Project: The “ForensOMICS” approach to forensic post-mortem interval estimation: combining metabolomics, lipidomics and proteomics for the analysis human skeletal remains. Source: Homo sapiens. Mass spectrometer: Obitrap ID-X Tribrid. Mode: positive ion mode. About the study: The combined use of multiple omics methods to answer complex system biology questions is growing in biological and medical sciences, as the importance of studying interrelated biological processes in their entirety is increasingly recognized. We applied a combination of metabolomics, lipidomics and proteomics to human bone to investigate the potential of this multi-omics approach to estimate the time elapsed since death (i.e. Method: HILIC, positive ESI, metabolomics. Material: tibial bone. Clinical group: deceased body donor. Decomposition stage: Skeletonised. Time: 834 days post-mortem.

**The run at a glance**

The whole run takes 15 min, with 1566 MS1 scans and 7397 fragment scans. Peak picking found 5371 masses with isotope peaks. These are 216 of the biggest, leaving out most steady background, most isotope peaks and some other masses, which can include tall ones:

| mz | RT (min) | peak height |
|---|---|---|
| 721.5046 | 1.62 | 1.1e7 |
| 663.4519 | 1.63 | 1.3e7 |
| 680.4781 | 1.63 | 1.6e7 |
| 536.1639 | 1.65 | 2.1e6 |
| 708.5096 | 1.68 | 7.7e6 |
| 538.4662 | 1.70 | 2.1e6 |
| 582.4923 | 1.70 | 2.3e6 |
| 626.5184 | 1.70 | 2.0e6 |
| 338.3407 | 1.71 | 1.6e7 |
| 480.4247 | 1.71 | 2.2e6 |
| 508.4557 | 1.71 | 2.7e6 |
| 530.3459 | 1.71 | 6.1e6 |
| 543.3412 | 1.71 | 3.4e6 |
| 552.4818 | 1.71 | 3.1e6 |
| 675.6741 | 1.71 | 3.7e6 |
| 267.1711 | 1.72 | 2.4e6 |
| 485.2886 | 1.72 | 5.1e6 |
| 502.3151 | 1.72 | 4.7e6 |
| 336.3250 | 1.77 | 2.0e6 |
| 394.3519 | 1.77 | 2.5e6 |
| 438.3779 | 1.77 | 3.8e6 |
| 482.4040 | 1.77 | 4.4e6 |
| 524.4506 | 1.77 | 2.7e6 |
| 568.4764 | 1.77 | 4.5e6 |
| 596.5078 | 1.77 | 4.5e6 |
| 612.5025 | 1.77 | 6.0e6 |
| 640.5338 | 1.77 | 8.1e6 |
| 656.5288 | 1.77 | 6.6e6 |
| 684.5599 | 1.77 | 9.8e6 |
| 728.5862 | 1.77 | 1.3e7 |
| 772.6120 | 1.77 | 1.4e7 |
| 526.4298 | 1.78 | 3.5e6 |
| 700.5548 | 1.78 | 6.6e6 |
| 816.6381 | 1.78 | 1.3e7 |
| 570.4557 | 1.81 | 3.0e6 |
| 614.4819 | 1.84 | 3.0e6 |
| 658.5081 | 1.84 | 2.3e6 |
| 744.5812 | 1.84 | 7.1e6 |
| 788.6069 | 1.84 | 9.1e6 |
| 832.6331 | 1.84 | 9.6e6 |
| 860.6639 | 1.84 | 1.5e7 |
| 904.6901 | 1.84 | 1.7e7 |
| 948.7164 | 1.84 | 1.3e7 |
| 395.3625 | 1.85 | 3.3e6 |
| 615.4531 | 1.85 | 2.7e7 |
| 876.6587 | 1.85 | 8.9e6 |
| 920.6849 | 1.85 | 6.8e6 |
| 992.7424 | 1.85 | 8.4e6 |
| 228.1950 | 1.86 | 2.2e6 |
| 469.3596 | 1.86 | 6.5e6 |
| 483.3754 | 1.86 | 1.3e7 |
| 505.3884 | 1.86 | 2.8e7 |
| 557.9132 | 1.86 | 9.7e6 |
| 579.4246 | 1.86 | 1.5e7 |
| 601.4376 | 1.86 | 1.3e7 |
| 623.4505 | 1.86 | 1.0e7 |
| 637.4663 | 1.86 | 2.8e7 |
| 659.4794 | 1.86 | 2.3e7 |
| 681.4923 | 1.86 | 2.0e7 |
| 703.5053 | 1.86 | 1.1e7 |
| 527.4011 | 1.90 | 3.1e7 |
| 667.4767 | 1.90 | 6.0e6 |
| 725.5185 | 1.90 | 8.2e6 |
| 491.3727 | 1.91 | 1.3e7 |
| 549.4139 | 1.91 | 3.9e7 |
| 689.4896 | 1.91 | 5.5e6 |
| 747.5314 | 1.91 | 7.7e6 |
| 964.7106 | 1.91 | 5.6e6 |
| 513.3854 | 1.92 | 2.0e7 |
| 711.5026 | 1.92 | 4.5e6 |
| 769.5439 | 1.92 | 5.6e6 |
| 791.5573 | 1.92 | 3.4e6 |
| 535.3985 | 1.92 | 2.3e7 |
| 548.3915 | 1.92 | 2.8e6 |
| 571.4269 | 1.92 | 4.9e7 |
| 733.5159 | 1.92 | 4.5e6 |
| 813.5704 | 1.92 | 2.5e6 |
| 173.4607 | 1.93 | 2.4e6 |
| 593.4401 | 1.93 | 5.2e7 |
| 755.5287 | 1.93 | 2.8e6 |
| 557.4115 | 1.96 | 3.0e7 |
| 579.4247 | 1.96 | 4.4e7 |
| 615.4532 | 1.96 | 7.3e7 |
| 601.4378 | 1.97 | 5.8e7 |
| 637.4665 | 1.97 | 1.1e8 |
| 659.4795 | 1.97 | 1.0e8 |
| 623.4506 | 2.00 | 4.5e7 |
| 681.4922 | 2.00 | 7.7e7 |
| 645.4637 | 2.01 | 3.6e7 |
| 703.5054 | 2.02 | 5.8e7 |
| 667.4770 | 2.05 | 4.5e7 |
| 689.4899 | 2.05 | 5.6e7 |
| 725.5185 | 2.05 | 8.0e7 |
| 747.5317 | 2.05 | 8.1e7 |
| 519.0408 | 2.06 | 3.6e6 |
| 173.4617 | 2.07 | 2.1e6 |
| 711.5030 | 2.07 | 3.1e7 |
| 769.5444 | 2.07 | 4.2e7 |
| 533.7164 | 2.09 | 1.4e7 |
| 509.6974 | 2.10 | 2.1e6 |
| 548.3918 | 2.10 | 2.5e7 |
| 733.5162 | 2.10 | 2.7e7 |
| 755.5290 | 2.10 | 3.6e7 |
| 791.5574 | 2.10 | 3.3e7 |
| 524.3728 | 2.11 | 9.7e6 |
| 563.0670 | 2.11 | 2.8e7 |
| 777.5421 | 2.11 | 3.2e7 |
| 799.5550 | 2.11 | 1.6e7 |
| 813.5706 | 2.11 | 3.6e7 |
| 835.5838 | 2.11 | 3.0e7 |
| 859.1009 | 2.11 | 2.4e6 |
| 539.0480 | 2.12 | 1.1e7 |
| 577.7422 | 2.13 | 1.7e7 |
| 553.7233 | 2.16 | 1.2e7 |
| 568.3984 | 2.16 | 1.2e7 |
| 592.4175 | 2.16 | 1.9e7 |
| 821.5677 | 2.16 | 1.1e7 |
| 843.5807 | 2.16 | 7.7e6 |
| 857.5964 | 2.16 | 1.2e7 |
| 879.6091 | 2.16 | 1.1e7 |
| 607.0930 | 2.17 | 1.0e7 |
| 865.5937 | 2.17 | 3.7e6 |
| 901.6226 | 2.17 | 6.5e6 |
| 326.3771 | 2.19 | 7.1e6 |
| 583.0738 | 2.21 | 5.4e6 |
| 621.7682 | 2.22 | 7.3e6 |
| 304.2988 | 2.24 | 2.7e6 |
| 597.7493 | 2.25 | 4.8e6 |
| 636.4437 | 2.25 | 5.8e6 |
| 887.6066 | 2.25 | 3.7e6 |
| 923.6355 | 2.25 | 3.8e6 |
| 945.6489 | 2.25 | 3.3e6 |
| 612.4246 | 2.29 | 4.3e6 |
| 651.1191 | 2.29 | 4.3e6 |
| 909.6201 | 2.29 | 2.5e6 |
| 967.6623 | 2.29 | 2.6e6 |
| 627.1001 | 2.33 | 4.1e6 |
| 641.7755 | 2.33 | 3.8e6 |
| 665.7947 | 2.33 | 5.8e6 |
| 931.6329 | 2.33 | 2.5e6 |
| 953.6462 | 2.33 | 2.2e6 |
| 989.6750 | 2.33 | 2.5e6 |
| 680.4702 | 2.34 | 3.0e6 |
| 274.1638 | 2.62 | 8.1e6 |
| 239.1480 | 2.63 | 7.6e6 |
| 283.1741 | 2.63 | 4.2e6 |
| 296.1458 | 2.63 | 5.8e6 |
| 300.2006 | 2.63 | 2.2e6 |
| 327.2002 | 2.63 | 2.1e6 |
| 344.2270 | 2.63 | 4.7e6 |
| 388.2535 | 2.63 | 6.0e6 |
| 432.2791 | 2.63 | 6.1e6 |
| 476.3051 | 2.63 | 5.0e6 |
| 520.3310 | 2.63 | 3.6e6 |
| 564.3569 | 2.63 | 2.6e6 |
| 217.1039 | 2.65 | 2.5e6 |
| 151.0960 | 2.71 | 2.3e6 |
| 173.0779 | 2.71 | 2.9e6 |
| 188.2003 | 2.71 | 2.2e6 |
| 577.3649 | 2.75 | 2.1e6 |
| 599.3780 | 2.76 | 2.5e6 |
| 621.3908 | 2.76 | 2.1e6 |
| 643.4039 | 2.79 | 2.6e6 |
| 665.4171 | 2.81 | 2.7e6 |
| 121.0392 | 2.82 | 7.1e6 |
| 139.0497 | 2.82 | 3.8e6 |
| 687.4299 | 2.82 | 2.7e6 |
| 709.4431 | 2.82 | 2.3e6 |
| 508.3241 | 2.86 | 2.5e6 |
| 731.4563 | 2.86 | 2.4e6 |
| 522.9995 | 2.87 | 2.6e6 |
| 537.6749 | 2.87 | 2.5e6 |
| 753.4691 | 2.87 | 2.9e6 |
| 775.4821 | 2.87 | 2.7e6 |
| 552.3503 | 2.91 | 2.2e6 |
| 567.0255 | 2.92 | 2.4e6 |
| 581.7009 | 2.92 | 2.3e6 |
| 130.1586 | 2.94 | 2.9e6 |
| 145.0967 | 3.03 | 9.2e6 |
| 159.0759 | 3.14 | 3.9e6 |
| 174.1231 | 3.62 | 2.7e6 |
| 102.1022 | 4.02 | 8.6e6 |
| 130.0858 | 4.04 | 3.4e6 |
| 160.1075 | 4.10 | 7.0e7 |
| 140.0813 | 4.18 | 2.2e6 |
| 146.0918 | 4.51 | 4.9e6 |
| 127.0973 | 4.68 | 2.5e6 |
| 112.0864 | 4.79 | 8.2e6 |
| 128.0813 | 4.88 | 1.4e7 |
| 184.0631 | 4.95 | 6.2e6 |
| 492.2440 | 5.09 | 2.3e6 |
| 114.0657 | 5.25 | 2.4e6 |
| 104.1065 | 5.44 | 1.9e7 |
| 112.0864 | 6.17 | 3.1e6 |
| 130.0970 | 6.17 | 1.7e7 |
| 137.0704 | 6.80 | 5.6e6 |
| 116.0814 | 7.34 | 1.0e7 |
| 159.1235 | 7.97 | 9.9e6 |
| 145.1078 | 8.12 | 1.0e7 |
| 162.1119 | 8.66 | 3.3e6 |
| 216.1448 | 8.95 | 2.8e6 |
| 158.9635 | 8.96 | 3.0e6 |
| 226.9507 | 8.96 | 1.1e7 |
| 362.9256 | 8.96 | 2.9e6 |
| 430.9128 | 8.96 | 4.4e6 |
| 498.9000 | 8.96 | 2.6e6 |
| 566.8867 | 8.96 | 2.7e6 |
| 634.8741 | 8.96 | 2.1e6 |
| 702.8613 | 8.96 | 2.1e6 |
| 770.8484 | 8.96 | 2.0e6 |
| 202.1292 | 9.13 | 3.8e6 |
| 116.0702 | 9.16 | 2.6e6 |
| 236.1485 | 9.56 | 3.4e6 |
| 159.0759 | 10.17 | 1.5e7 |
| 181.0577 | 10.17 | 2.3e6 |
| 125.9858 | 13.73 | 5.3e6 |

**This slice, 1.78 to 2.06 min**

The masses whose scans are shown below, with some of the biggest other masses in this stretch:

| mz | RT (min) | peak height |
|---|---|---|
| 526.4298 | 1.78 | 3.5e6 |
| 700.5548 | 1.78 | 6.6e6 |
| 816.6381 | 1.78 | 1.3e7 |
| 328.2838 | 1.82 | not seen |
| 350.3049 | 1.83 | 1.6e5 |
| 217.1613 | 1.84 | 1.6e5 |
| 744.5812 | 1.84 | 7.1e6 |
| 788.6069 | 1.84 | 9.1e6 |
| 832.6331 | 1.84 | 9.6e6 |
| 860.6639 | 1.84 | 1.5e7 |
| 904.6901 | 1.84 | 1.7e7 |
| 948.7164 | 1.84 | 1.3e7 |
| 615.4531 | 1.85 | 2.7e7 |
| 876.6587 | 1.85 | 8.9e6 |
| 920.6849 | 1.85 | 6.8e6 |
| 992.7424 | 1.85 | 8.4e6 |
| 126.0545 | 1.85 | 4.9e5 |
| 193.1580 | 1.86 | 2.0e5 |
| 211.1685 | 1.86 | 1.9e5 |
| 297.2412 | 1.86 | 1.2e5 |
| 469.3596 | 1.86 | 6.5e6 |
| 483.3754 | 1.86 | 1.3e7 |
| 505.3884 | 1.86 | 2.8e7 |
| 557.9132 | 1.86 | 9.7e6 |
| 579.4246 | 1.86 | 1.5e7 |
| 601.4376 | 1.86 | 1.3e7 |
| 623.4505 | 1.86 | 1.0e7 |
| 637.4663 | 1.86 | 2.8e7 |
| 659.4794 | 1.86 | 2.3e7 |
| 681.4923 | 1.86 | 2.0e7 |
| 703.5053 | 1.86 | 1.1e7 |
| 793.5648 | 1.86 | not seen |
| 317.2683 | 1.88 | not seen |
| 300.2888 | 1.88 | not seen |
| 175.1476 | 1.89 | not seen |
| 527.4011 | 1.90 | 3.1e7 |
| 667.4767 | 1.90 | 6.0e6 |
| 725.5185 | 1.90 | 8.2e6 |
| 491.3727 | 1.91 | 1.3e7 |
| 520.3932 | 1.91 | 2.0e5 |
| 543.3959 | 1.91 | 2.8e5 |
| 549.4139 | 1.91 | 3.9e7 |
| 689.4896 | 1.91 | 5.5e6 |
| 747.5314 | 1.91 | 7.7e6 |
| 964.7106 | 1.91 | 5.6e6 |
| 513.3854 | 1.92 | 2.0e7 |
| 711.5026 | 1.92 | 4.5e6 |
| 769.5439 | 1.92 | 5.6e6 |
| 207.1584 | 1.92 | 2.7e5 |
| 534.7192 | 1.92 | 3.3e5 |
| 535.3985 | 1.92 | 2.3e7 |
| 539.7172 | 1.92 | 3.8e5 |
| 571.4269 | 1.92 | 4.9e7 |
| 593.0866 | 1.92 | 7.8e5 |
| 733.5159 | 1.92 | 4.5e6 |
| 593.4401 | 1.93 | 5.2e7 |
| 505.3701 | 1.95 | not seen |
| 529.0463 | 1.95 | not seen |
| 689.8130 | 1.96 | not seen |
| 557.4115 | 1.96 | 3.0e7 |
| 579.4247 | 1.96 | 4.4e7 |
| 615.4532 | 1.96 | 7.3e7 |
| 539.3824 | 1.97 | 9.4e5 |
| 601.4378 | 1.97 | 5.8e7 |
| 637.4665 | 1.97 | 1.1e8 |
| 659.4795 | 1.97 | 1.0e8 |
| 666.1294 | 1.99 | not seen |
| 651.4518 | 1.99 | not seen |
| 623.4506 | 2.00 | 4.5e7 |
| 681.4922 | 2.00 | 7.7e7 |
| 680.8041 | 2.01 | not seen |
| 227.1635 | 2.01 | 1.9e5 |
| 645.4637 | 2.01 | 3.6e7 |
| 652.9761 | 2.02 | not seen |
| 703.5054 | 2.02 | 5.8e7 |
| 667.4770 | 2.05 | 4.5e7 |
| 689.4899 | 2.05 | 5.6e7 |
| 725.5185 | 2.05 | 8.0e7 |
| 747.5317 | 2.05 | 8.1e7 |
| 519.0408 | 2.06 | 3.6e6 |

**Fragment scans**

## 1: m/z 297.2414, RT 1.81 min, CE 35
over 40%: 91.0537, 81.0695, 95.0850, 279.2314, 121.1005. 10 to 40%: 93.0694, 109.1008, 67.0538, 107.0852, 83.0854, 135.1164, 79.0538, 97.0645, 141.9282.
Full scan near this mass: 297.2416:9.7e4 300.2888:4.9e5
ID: Ion formula C18H33O3+; adduct and structure open. Confidence 1.00.

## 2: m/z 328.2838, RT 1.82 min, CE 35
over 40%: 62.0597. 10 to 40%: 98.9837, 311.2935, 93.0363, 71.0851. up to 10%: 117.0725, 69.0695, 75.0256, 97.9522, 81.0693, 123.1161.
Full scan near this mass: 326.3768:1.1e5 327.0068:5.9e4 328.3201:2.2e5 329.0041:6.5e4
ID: Assigned product ions: 71.0851 C5H11+, 62.0597 C2H8NO+. Ion C19H38NO3+, likely [M+H]+ of C19H37NO3; structure open. Confidence 0.95. Class: Organonitrogen compounds.

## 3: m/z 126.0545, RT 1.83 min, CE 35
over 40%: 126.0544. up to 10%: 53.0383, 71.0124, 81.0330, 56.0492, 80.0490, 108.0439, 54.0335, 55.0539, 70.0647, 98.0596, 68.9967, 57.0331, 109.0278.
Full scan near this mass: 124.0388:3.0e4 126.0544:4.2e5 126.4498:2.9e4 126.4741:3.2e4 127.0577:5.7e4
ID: Fragment formulas: 81.0330 C5H5O+, 71.0124 C3H3O2+, 56.0492 C3H6N+, 53.0383 C4H5+. Ion C6H8NO2+, likely [M+H]+ of C6H7NO2; structure open. Confidence 0.99.
Possible structures for C6H7NO2 [M+H]+ (probability):
0.06 2-methyl-4H-1,4-oxazepin-5-one, CC1=CNC(=O)C=CO1
0.04 Cc1occc(=O)c1N (in silico)
0.03 Cc1c(N)occc1=O (in silico)
0.87 something else

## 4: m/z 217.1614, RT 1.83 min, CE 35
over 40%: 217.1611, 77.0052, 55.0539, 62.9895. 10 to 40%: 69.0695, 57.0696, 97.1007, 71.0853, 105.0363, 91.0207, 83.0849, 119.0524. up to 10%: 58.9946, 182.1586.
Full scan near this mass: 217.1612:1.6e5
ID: Fragments: 77.0052 C2H5OS+, 69.0695 C5H9+, 62.9895 CH3OS+, 55.0539 C4H7+. Ion C12H25OS+, likely [M+H]+ of C12H24OS; structure open. Confidence 0.90.
Possible structures for C12H24OS [M+H]+ (probability):
0.10 CCCCCCCCCCCC=S=O (in silico)
0.90 something else

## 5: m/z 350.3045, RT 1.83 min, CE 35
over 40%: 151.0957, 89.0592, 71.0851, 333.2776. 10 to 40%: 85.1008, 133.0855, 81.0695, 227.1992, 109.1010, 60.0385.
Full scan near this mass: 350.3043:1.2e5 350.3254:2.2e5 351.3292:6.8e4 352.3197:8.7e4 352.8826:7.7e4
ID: Neutral losses: NH3 to 333.2776. Fragment formulas: 333.2776 C22H37O2+, 85.1008 C6H13+, 71.0851 C5H11+. Tentative composition C22H40NO2+. Confidence 0.75. The spectrum may be mixed.

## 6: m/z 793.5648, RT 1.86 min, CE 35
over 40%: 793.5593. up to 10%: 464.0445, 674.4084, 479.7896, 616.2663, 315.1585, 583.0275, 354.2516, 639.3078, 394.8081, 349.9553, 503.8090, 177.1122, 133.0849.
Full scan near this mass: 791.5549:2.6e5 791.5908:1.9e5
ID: Tentative composition C40H82NaO13+. Another ion of the same compound would help confirm this.

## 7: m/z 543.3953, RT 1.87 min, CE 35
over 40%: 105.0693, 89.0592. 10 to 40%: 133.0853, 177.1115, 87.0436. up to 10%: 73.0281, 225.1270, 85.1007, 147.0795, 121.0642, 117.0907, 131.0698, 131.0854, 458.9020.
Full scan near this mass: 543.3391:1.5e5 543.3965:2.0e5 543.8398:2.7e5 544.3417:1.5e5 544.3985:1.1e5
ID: No confident formula. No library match. The spectrum may be mixed.

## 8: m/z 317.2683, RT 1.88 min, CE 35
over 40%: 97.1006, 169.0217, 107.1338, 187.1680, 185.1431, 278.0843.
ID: Ion formula C18H37O4+; adduct and structure open. A better scan would help confirm this. Some main peaks are unassigned, so the spectrum may be mixed.

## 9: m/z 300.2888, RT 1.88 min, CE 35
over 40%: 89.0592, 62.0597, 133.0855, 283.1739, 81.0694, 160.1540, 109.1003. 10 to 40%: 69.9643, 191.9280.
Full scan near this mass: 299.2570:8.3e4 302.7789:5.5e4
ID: Fragments: 109.1003 C8H13+, 81.0694 C6H9+, 62.0597 C2H8NO+. NAE 16:0, C18H37NO2, [M+H]+; N-acylethanolamine by its class-specific fragments. The spectrum gives chain length, not branching or attachment site.

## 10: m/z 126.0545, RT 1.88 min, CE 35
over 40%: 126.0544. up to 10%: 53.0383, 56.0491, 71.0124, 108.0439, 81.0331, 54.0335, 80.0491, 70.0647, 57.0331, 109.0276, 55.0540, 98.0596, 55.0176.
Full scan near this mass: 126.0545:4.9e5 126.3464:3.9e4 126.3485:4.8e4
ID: Peaks explained: 108.0439 C6H6NO+, 71.0124 C3H3O2+, 56.0491 C3H6N+, 53.0383 C4H5+. Ion C6H8NO2+, likely [M+H]+ of C6H7NO2; structure open. Confidence 0.99.
Possible structures for C6H7NO2 [M+H]+ (probability):
0.06 2-methyl-4H-1,4-oxazepin-5-one, CC1=CNC(=O)C=CO1
0.04 Cc1occc(=O)c1N (in silico)
0.03 Cc1c(N)occc1=O (in silico)
0.87 something else

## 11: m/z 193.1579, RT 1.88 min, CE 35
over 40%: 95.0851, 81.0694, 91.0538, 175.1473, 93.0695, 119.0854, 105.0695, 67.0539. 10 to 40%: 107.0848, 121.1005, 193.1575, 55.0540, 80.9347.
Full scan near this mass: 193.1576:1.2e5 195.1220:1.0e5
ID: Fragments: 95.0851 C7H11+, 91.0538 C7H7+, 81.0694 C6H9+. Ion formula C13H21O+; adduct and structure open. Confidence 1.00.

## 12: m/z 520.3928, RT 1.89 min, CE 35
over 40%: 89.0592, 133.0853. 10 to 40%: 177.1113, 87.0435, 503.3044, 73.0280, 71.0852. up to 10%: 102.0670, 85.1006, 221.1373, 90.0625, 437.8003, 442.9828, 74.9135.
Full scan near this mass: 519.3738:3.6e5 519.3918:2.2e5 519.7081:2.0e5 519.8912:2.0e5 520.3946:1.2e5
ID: Candidate ion formulas, none certain: C26H54N3O7+, score 0.10. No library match. The spectrum may be mixed.

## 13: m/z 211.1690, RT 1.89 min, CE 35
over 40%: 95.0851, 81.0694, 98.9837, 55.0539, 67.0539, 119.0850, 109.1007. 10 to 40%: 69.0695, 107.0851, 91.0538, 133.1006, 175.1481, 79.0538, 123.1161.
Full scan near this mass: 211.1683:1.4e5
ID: Fragment formulas: 95.0851 C7H11+, 81.0694 C6H9+, 67.0539 C5H7+, 55.0539 C4H7+. Ion formula C13H23O2+; adduct and structure open. Confidence 1.00.

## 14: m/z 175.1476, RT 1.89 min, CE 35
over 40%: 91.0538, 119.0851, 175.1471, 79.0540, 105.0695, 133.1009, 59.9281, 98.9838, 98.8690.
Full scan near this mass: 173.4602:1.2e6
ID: Assigned product ions: 133.1009 C10H13+, 119.0851 C9H11+, 105.0695 C8H9+, 91.0538 C7H7+, 79.0540 C6H7+. Ion formula C13H19+; adduct and structure open. Confidence 1.00.

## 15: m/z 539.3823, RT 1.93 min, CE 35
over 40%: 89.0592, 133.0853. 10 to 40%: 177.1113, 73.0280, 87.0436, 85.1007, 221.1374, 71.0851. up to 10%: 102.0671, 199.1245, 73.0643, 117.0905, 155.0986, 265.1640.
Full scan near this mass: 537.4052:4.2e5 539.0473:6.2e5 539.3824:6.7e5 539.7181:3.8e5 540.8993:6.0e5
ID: No confident formula. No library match. The spectrum may be mixed.

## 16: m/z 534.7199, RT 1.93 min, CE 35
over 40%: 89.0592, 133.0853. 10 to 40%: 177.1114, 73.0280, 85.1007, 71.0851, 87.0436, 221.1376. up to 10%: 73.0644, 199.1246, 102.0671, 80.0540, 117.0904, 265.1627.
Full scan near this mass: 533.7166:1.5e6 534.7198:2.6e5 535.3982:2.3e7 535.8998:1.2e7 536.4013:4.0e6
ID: No confident formula. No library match. The spectrum may be mixed.

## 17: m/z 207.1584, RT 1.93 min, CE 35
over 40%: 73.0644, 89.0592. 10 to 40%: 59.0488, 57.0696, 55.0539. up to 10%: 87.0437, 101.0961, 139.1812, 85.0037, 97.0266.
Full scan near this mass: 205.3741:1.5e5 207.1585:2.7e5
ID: Fragment formulas: 89.0592 C4H9O2+, 73.0644 C4H9O+. Ion C10H23O4+, likely [M+H]+ of C10H22O4; structure open. Confidence 0.97.
Possible structures for C10H22O4 [M+H]+ (probability):
0.23 COCC(C)OCC(C)OCC(C)O
0.05 3-[3-(3-methoxypropoxy)propoxy]propan-1-ol, COCCCOCCCOCCCO
0.03 1-[1-(2-methoxypropoxy)propan-2-yloxy]propan-2-ol, COC(C)COCC(C)OCC(C)O
0.69 something else

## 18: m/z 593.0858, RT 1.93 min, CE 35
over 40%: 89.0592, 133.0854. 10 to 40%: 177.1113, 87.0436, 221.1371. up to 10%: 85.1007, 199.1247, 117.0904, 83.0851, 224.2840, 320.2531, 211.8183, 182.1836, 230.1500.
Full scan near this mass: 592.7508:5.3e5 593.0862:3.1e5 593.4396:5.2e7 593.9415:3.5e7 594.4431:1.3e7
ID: No confident formula. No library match. The spectrum may be mixed.

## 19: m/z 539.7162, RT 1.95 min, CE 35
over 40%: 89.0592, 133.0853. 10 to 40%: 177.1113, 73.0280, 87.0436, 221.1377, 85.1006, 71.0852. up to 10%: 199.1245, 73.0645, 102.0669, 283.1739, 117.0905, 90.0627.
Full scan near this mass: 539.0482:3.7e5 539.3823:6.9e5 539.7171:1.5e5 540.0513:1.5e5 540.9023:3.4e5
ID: No confident formula. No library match. The spectrum may be mixed.

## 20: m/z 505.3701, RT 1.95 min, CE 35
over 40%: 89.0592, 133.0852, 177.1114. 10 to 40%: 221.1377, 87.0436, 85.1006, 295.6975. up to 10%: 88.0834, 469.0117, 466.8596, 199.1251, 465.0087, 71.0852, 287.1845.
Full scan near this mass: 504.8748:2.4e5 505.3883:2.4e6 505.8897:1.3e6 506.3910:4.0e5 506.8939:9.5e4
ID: Tentative composition C30H50NO5+. What was isolated is the M+1 isotope of that ion. Confidence 0.54.

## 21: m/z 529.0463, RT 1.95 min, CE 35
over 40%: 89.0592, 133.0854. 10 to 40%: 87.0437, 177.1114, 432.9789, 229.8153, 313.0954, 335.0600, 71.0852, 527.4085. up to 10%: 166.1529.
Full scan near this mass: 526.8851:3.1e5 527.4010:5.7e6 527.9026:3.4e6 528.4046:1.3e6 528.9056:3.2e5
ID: No confident formula. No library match.

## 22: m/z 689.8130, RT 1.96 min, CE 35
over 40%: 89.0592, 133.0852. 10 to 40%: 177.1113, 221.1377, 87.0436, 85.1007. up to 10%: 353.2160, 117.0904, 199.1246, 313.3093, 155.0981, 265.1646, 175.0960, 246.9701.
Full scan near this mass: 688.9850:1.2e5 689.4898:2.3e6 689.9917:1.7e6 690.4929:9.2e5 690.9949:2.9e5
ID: No confident formula. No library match.

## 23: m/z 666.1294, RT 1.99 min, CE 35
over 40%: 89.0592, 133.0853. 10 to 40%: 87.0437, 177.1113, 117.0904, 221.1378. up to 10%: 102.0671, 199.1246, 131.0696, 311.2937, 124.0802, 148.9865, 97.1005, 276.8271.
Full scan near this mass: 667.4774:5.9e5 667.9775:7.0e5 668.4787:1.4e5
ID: No confident formula. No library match.

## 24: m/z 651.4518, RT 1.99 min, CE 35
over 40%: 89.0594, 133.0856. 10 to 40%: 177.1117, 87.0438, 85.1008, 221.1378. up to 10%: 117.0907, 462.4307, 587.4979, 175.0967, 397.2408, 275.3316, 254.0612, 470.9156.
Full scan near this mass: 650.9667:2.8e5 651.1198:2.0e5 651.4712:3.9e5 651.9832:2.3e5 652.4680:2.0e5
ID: No confident formula. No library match.

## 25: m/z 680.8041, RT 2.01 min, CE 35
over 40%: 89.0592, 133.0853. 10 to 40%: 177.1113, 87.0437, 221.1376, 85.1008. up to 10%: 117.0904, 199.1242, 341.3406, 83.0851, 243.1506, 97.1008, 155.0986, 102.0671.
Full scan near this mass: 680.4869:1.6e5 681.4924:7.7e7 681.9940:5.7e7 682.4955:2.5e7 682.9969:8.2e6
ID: No confident formula. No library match.

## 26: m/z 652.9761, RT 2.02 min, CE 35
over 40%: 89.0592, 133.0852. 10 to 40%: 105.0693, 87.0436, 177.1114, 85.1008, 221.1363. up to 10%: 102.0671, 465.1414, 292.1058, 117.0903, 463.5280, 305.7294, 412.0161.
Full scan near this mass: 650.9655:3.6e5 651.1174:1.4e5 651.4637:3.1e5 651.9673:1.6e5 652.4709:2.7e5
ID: Candidate ion formulas, none certain: C17H19O23P2+, score 0.13. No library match.

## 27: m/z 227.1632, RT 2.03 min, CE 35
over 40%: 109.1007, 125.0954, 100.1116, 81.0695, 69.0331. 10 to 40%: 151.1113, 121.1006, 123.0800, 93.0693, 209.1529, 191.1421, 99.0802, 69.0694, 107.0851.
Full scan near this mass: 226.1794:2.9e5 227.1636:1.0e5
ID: Peaks explained: 125.0954 C8H13O+, 109.1007 C8H13+. Ion C13H23O3+, likely [M+H]+ of C13H22O3; structure open. Confidence 0.95.

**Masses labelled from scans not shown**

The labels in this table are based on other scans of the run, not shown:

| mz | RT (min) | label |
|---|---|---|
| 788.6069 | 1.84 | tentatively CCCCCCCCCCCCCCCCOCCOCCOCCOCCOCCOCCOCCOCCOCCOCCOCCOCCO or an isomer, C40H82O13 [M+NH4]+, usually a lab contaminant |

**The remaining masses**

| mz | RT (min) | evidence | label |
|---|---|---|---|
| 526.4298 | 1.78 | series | likely a PEG-type polymer or detergent, one of a series with steps of C2H4O |
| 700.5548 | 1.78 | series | likely a PEG-type polymer or detergent, one of a series with steps of C2H4O |
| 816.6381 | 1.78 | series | likely a PEG-type polymer or detergent, one of a series with steps of C2H4O |
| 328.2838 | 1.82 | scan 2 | probably C19H37NO3 [M+H]+ (not in the survey scan, so doubtful) |
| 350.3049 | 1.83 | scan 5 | tentatively C22H40NO2+ (the spectrum may be mixed) |
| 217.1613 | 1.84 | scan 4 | probably C12H24OS [M+H]+ |
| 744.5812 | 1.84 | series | likely a PEG-type polymer or detergent, one of a series with steps of C2H4O |
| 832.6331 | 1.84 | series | likely a PEG-type polymer or detergent, one of a series with steps of C2H4O |
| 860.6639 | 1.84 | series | likely a PEG-type polymer or detergent, one of a series with steps of C2H4O |
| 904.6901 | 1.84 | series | likely a PEG-type polymer or detergent, one of a series with steps of C2H4O |
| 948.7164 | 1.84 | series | likely a PEG-type polymer or detergent, one of a series with steps of C2H4O |
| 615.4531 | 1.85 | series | likely a PEG-type polymer or detergent, one of a series with steps of C2H4O |
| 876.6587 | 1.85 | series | likely a PEG-type polymer or detergent, one of a series with steps of C2H4O |
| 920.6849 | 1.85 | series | likely a PEG-type polymer or detergent, one of a series with steps of C2H4O |
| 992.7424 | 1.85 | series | likely a PEG-type polymer or detergent, one of a series with steps of C2H4O |
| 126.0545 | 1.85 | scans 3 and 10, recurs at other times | probably C6H7NO2 [M+H]+ (perhaps background, or a peak's tail) |
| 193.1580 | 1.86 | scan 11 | C13H21O+ |
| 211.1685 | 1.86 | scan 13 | C13H23O2+ |
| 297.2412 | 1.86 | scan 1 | C18H33O3+ |
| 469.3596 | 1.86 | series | likely a PEG-type polymer or detergent, one of a series with steps of C2H4O |
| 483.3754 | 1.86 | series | likely a PEG-type polymer or detergent, one of a series with steps of C2H4O |
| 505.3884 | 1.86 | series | likely a PEG-type polymer or detergent, one of a series with steps of C2H4O |
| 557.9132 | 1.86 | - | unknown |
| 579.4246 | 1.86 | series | likely a PEG-type polymer or detergent, one of a series with steps of C2H4O |
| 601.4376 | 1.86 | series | likely a PEG-type polymer or detergent, one of a series with steps of C2H4O |
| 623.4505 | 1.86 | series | likely a PEG-type polymer or detergent, one of a series with steps of C2H4O |
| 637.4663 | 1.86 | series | likely a PEG-type polymer or detergent, one of a series with steps of C2H4O |
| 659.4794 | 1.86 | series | likely a PEG-type polymer or detergent, one of a series with steps of C2H4O |
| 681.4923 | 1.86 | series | likely a PEG-type polymer or detergent, one of a series with steps of C2H4O |
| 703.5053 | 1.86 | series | likely a PEG-type polymer or detergent, one of a series with steps of C2H4O |
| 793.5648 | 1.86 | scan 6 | tentatively C40H82NaO13+ (not in the survey scan, so doubtful) |
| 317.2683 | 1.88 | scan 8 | probably C18H37O4+ (the spectrum may be mixed) (not in the survey scan, so doubtful) |
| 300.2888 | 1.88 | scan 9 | NAE 16:0, C18H37NO2 [M+H]+ (not in the survey scan, so doubtful) |
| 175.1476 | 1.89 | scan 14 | C13H19+ (not in the survey scan, so doubtful) |
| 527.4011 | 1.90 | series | likely a PEG-type polymer or detergent, one of a series with steps of C2H4O |
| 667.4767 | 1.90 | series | likely a PEG-type polymer or detergent, one of a series with steps of C2H4O |
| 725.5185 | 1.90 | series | likely a PEG-type polymer or detergent, one of a series with steps of C2H4O |
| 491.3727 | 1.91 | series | likely a PEG-type polymer or detergent, one of a series with steps of C2H4O |
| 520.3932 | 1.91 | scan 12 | unknown |
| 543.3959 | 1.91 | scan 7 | unknown |
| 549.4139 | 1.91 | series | likely a PEG-type polymer or detergent, one of a series with steps of C2H4O |
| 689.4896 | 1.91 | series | likely a PEG-type polymer or detergent, one of a series with steps of C2H4O |
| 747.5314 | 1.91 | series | likely a PEG-type polymer or detergent, one of a series with steps of C2H4O |
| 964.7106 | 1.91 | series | likely a PEG-type polymer or detergent, one of a series with steps of C2H4O |
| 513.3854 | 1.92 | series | likely a PEG-type polymer or detergent, one of a series with steps of C2H4O |
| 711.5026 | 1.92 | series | likely a PEG-type polymer or detergent, one of a series with steps of C2H4O |
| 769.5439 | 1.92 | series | likely a PEG-type polymer or detergent, one of a series with steps of C2H4O |
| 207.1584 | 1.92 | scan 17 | probably C10H22O4 [M+H]+ |
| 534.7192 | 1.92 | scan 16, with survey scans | probably an isotope peak of 533.7162 |
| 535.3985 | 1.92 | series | likely a PEG-type polymer or detergent, one of a series with steps of C2H4O |
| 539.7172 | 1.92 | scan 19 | unknown |
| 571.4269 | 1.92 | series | likely a PEG-type polymer or detergent, one of a series with steps of C2H4O |
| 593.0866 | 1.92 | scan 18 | unknown |
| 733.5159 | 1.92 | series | likely a PEG-type polymer or detergent, one of a series with steps of C2H4O |
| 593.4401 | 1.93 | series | likely a PEG-type polymer or detergent, one of a series with steps of C2H4O |
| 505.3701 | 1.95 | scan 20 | perhaps an isotope peak of C30H50NO5+ (not in the survey scan, so doubtful) |
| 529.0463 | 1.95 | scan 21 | unknown |
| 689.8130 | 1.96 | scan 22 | unknown |
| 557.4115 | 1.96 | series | likely a PEG-type polymer or detergent, one of a series with steps of C2H4O |
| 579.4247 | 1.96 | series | likely a PEG-type polymer or detergent, one of a series with steps of C2H4O |
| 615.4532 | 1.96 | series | likely a PEG-type polymer or detergent, one of a series with steps of C2H4O |
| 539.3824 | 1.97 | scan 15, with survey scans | probably an isotope peak of 539.0479 |
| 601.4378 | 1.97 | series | likely a PEG-type polymer or detergent, one of a series with steps of C2H4O |
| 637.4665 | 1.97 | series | likely a PEG-type polymer or detergent, one of a series with steps of C2H4O |
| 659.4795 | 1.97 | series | likely a PEG-type polymer or detergent, one of a series with steps of C2H4O |
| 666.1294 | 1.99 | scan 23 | unknown |
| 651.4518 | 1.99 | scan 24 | unknown |
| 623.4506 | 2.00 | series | likely a PEG-type polymer or detergent, one of a series with steps of C2H4O |
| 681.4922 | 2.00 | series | likely a PEG-type polymer or detergent, one of a series with steps of C2H4O |
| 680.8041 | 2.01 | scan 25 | unknown |
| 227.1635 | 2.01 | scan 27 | probably C13H22O3 [M+H]+ |
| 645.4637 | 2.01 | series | likely a PEG-type polymer or detergent, one of a series with steps of C2H4O |
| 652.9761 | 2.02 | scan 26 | unknown |
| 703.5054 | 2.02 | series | likely a PEG-type polymer or detergent, one of a series with steps of C2H4O |
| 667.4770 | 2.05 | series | likely a PEG-type polymer or detergent, one of a series with steps of C2H4O |
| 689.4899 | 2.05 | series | likely a PEG-type polymer or detergent, one of a series with steps of C2H4O |
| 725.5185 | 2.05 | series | likely a PEG-type polymer or detergent, one of a series with steps of C2H4O |
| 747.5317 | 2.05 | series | likely a PEG-type polymer or detergent, one of a series with steps of C2H4O |
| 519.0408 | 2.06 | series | likely a PEG-type polymer or detergent, one of a series with steps of C2H4O |